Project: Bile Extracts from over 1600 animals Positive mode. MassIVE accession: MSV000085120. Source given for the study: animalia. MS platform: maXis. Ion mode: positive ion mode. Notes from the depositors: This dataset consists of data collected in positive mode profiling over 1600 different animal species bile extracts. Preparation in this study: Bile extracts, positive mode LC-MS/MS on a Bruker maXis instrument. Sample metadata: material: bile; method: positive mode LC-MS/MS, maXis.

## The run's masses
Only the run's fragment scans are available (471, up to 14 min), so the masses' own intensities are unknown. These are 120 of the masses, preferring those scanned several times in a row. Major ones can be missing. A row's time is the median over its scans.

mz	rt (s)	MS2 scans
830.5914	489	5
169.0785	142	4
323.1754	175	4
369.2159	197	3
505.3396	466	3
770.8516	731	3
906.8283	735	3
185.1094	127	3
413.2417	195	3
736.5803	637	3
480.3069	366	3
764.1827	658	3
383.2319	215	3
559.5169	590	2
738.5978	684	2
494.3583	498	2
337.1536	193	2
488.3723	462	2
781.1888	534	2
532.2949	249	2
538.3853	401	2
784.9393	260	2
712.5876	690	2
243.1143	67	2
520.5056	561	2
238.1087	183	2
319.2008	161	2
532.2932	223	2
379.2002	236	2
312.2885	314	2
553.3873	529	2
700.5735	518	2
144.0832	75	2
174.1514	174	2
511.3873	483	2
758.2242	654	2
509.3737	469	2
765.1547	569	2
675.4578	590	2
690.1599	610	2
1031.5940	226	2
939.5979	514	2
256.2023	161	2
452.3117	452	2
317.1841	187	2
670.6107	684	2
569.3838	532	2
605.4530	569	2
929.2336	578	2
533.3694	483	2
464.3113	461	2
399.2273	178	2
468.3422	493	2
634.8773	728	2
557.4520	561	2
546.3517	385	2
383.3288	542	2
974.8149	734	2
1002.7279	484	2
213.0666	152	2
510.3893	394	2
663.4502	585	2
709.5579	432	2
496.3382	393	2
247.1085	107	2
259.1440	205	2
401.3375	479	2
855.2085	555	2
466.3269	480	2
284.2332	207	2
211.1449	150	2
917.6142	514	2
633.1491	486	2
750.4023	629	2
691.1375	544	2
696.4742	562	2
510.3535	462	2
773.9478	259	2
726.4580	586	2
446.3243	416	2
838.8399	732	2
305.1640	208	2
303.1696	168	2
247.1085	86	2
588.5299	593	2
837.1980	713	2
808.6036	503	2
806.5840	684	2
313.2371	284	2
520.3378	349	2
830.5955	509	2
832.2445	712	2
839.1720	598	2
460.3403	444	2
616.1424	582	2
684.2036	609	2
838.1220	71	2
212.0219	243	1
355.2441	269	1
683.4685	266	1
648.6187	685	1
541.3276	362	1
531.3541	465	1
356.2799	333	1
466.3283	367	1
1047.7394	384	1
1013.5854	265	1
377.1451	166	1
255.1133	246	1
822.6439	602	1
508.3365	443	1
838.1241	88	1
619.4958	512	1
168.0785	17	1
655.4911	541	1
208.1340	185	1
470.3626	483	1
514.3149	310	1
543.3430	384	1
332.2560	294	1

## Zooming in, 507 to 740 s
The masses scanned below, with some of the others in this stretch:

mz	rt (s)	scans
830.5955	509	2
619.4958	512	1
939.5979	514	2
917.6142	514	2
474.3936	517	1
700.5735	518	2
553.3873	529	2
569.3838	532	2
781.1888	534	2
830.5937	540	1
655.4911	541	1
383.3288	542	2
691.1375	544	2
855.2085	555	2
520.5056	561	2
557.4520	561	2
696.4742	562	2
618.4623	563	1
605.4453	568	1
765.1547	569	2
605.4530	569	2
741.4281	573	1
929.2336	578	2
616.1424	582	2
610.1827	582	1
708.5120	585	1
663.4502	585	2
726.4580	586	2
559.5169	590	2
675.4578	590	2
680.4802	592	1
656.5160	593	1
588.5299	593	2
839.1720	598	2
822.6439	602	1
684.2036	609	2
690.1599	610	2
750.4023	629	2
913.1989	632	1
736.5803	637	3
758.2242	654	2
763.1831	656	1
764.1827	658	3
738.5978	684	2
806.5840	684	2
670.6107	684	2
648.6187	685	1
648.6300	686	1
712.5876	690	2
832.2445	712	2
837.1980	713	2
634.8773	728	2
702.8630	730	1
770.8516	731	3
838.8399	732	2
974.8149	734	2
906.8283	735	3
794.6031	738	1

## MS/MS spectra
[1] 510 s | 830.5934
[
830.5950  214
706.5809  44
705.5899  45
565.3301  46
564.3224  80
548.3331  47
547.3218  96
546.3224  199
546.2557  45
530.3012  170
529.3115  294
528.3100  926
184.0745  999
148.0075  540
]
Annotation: Ion formula probably C45H85NO10P+.
Peak assignments: 528.3100: C27H47NO7P+ | 546.3224: C27H49NO8P+ | 548.3331: C27H51NO8P+ | 830.5950: C45H85NO10P+ precursor

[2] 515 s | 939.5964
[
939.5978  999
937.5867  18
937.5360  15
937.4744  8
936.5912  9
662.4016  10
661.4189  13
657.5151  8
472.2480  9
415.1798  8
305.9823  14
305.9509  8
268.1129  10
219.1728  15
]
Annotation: Ion formula probably C51H88O13P+. This scan alone may not settle the call.
Peak assignments: 219.1728: C15H23O+ | 657.5151: C41H69O6+ | 939.5978: C51H88O13P+ precursor

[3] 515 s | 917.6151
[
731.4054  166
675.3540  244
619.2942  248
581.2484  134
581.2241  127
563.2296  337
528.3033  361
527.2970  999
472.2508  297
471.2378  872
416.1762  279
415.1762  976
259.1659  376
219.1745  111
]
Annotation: [M+H]+ of C56H84O10; best candidate, uncertain: CC(C)(C)c1cc(CCC(=O)OCC(CO)(COC(=O)CCc2cc(C(C)(C)C)c(O)c(C(C)(C)C)c2)COC(=O)CCc2cc(C(C)(C)C)c(O)c(C(C)(C)C)c2)cc(C(C)(C)C)c1O.
Possible structures for C56H84O10 [M+H]+ (probability): CC(C)(C)c1cc(CCC(=O)OCC(CO)(COC(=O)CCc2cc(C(C)(C)C)c(O)c(C(C)(C)C)c2)COC(=O)CCc2cc(C(C)(C)C)c(O)c(C(C)(C)C)c2)cc(C(C)(C)C)c1O 69% | none of these 31%
Peak assignments: 219.1745: C15H23O+ | 415.1762: C23H27O7+ | 471.2378: C27H35O7+ | 527.2970: C31H43O7+ | 563.2296: C32H35O9+ | 619.2942: C36H43O9+ | 675.3540: C40H51O9+

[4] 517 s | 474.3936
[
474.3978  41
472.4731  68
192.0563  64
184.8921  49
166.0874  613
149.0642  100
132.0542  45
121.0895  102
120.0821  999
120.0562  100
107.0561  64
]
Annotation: Ion C30H52NO3+, likely [M+H]+ of C30H51NO3; structure open. Likely class: Carboxylic acids and derivatives.
Possible structures for C30H51NO3 [M+H]+ (probability): propan-2-yl (2S)-2-(octadecanoylamino)-3-phenylpropanoate, CCCCCCCCCCCCCCCCCC(=O)NC(Cc1ccccc1)C(=O)OC(C)C 17% | Phe-C21:0, CCCCCCCCCCCCCCCCCCCCC(=O)NC(Cc1ccccc1)C(=O)O (in silico) 3% | none of these 80%
Peak assignments: 120.0821: C8H10N+ | 166.0874: C9H12NO2+ | 474.3978: C30H52NO3+ precursor

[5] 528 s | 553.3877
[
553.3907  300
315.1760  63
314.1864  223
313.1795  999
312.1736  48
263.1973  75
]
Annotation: Ion C30H58NaO5S+, likely [M+Na]+ of C30H58O5S; structure open.
Possible structures for C30H58O5S [M+Na]+ (probability): Didodecyl 3,3'-sulphinylbispropionate, CCCCCCCCCCCCOC(=O)CC[S+]([O-])CCC(=O)OCCCCCCCCCCCC 37% | none of these 63%
Peak assignments: 263.1973: C15H28NaO2+ | 313.1795: C15H30NaO3S+ | 553.3907: C30H58NaO5S+ precursor

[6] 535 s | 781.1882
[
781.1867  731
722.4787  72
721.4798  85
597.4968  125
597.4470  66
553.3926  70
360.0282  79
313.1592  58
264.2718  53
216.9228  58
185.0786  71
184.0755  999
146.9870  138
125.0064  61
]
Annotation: Likely siloxane background ion. This scan alone may not settle the call.

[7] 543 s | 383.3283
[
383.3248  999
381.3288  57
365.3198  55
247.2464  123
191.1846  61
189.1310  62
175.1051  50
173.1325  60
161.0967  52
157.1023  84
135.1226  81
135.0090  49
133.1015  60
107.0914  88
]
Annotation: Neutral losses: H2O to 365.3198. Fragments with one fitting formula: 157.1023 C12H13+, 133.1015 C10H13+. Formula: undetermined. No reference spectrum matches.

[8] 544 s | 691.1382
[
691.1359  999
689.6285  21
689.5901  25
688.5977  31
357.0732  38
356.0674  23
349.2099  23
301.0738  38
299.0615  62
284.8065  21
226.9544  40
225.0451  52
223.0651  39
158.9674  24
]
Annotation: Likely inorganic or metal-containing ion. This scan alone may not settle the call.

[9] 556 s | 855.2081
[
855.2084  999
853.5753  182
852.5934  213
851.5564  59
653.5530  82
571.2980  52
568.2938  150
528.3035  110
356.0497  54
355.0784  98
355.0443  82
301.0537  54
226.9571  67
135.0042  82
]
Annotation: Ion formula probably C42H40NaO18+. This scan alone may not settle the call.

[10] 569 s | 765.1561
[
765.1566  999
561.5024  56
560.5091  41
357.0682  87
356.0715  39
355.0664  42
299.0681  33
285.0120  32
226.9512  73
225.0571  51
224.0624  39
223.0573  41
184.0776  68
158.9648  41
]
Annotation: Likely siloxane background ion. This scan alone may not settle the call.

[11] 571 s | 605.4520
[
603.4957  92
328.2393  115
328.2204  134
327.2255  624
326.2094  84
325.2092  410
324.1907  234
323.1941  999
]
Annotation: Tentative formulas, best first: C33H66O7P+, score 0.50. The first would be C33H65O7P as [M+H]+. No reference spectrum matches.

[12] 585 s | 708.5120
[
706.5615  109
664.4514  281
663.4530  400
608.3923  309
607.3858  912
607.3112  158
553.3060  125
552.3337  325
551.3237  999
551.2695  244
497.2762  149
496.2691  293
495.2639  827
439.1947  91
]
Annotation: Neutral losses: C2H7N to 663.4530. Tentative formulas, best first: C37H75NO9P+, score 0.14. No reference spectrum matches.

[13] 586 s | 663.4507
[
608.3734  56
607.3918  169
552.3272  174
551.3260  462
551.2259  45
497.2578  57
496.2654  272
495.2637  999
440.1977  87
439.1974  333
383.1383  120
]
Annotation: [M+H]+ of C42H63O4P, probably Tris(2,4-di-tert-butylphenyl)phosphate, CC(C)(C)c1ccc(OP(=O)(Oc2ccc(C(C)(C)C)cc2C(C)(C)C)Oc2ccc(C(C)(C)C)cc2C(C)(C)C)c(C(C)(C)C)c1.
Possible structures for C42H63O4P [M+H]+ (probability): Tris(2,4-di-tert-butylphenyl)phosphate, CC(C)(C)c1ccc(OP(=O)(Oc2ccc(C(C)(C)C)cc2C(C)(C)C)Oc2ccc(C(C)(C)C)cc2C(C)(C)C)c(C(C)(C)C)c1 82% | none of these 18%
Peak assignments: 383.1383: C22H24O4P+ | 495.2637: C30H40O4P+ | 551.3260: C34H48O4P+ | 607.3918: C38H56O4P+ (loss of C4H8)

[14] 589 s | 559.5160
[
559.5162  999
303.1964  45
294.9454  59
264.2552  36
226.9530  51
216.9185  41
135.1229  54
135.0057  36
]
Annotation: Likely inorganic or metal-containing ion. This scan alone may not settle the call.

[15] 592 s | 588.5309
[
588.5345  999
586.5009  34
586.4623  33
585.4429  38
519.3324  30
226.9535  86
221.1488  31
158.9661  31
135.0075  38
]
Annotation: The ion is C36H71NNaO3+. This ion alone may not settle the call.

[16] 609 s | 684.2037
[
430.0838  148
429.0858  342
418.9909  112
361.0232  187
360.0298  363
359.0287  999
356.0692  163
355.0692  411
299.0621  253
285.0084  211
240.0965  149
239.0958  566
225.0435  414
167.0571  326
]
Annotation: Likely siloxane background ion.

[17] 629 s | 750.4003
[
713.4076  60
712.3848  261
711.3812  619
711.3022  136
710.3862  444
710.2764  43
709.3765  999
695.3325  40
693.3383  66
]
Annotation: Tentative formulas, best first: C37H61NNaO13+, score 0.10. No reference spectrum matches.

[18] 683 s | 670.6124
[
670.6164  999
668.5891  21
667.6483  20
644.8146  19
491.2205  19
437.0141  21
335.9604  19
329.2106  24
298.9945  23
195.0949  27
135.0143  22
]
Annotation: Ion formula probably C44H80NO3+. This scan alone may not settle the call.

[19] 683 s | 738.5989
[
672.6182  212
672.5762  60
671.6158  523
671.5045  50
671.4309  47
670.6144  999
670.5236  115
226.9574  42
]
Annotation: Ion formula probably C45H81NNaO5+. This ion alone may not settle the call.

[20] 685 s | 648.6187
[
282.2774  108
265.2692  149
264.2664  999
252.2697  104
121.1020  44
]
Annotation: Tentatively the lipid Cer 42:2;O2 (C42H81NO3, [M+H]+).
Peak assignments: 121.1020: C9H13+ | 252.2697: C17H34N+ | 264.2664: C18H34N+ | 282.2774: C18H36NO+

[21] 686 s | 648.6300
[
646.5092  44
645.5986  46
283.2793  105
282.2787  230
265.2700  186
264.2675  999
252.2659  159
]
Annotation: Fragments are those of a ceramide. Mass fits Cer 18:1;O2/24:1, C42H81NO3, as [M+H]+. Double-bond positions are not determined.
Peak assignments: 264.2675: C18H34N+ | 282.2787: C18H36NO+

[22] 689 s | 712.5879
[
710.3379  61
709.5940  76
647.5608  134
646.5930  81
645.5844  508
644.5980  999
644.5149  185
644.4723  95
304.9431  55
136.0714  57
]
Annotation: Tentative formulas, best first: C45H78NO5+, score 0.11. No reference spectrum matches.

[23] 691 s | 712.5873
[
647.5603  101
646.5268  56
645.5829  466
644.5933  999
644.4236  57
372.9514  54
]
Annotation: Tentative formulas, best first: C45H78NO5+, score 0.13; C42H82NO5S+, score 0.12. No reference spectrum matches.

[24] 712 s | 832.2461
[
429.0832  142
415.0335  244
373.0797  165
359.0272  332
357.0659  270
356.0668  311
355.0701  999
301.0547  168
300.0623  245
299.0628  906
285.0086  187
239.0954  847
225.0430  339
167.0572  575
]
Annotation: Likely siloxane background ion.

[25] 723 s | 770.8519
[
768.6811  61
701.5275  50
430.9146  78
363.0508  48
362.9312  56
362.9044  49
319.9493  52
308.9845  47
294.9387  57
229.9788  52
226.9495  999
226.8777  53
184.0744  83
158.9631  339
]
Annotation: Likely salt cluster ion.

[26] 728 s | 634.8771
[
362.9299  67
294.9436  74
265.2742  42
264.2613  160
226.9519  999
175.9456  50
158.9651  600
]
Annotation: Likely salt cluster ion.

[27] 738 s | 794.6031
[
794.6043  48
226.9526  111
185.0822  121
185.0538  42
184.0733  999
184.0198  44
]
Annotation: ether phosphatidylcholine; PC O-38:5; C46H84NO7P; [M+H]+.
Peak assignments: 184.0733: C5H15NO4P+ | 185.0822: C9H13O4+ | 794.6043: C46H85NO7P+ precursor

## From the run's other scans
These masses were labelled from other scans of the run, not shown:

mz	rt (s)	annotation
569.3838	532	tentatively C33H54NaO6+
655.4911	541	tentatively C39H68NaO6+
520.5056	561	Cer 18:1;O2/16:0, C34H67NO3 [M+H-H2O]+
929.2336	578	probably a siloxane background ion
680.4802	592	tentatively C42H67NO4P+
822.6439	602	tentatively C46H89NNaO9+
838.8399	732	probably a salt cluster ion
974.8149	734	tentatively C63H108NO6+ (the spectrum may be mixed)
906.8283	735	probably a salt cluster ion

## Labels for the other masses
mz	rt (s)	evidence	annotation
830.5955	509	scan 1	tentatively C45H85NO10P+
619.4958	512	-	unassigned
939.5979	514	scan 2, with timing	tentatively C51H88O13P+, though it may just be [M+Na]+ of the molecule that gives 917.6142 (C56H84O10), usually a lab contaminant
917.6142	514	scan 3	tentatively CC(C)(C)c1cc(CCC(=O)OCC(CO)(COC(=O)CCc2cc(C(C)(C)C)c(O)c(C(C)(C)C)c2)COC(=O)CCc2cc(C(C)(C)C)c(O)c(C(C)(C)C)c2)cc(C(C)(C)C)c1O, C56H84O10 [M+H]+, usually a lab contaminant
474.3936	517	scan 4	probably C30H51NO3 [M+H]+
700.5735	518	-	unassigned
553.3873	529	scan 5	probably C30H58O5S [M+Na]+
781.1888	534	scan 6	probably a siloxane background ion
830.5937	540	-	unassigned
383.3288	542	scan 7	unassigned
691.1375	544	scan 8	probably an inorganic or metal-containing ion
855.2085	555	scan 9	tentatively C42H40NaO18+
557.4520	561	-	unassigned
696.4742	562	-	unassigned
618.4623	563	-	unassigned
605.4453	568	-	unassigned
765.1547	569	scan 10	probably a siloxane background ion
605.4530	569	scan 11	unassigned
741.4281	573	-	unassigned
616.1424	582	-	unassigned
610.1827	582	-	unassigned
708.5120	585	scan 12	unassigned
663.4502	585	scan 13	likely Tris(2,4-di-tert-butylphenyl)phosphate, C42H63O4P [M+H]+, usually a lab contaminant
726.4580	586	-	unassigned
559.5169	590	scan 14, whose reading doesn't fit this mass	unassigned
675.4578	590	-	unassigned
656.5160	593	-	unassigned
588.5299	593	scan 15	probably C36H71NNaO3+
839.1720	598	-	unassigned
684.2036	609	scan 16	probably a siloxane background ion
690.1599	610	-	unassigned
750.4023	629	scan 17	unassigned
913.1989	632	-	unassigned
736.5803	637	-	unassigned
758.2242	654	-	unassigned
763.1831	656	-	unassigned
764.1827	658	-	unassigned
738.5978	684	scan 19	tentatively C45H81NNaO5+
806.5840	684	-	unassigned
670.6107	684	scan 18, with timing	tentatively C44H80NO3+, though it may just be [M+Na]+ of the molecule that gives 648.6300 (Cer 18:1;O2/24:1)
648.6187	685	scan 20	tentatively Cer 42:2;O2, C42H81NO3 [M+H]+
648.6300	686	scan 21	Cer 18:1;O2/24:1, C42H81NO3 [M+H]+
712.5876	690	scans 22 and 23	unassigned
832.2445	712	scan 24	probably a siloxane background ion
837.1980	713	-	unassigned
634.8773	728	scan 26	probably a salt cluster ion
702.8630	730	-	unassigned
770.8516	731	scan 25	probably a salt cluster ion
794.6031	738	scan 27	PC O-38:5, C46H84NO7P [M+H]+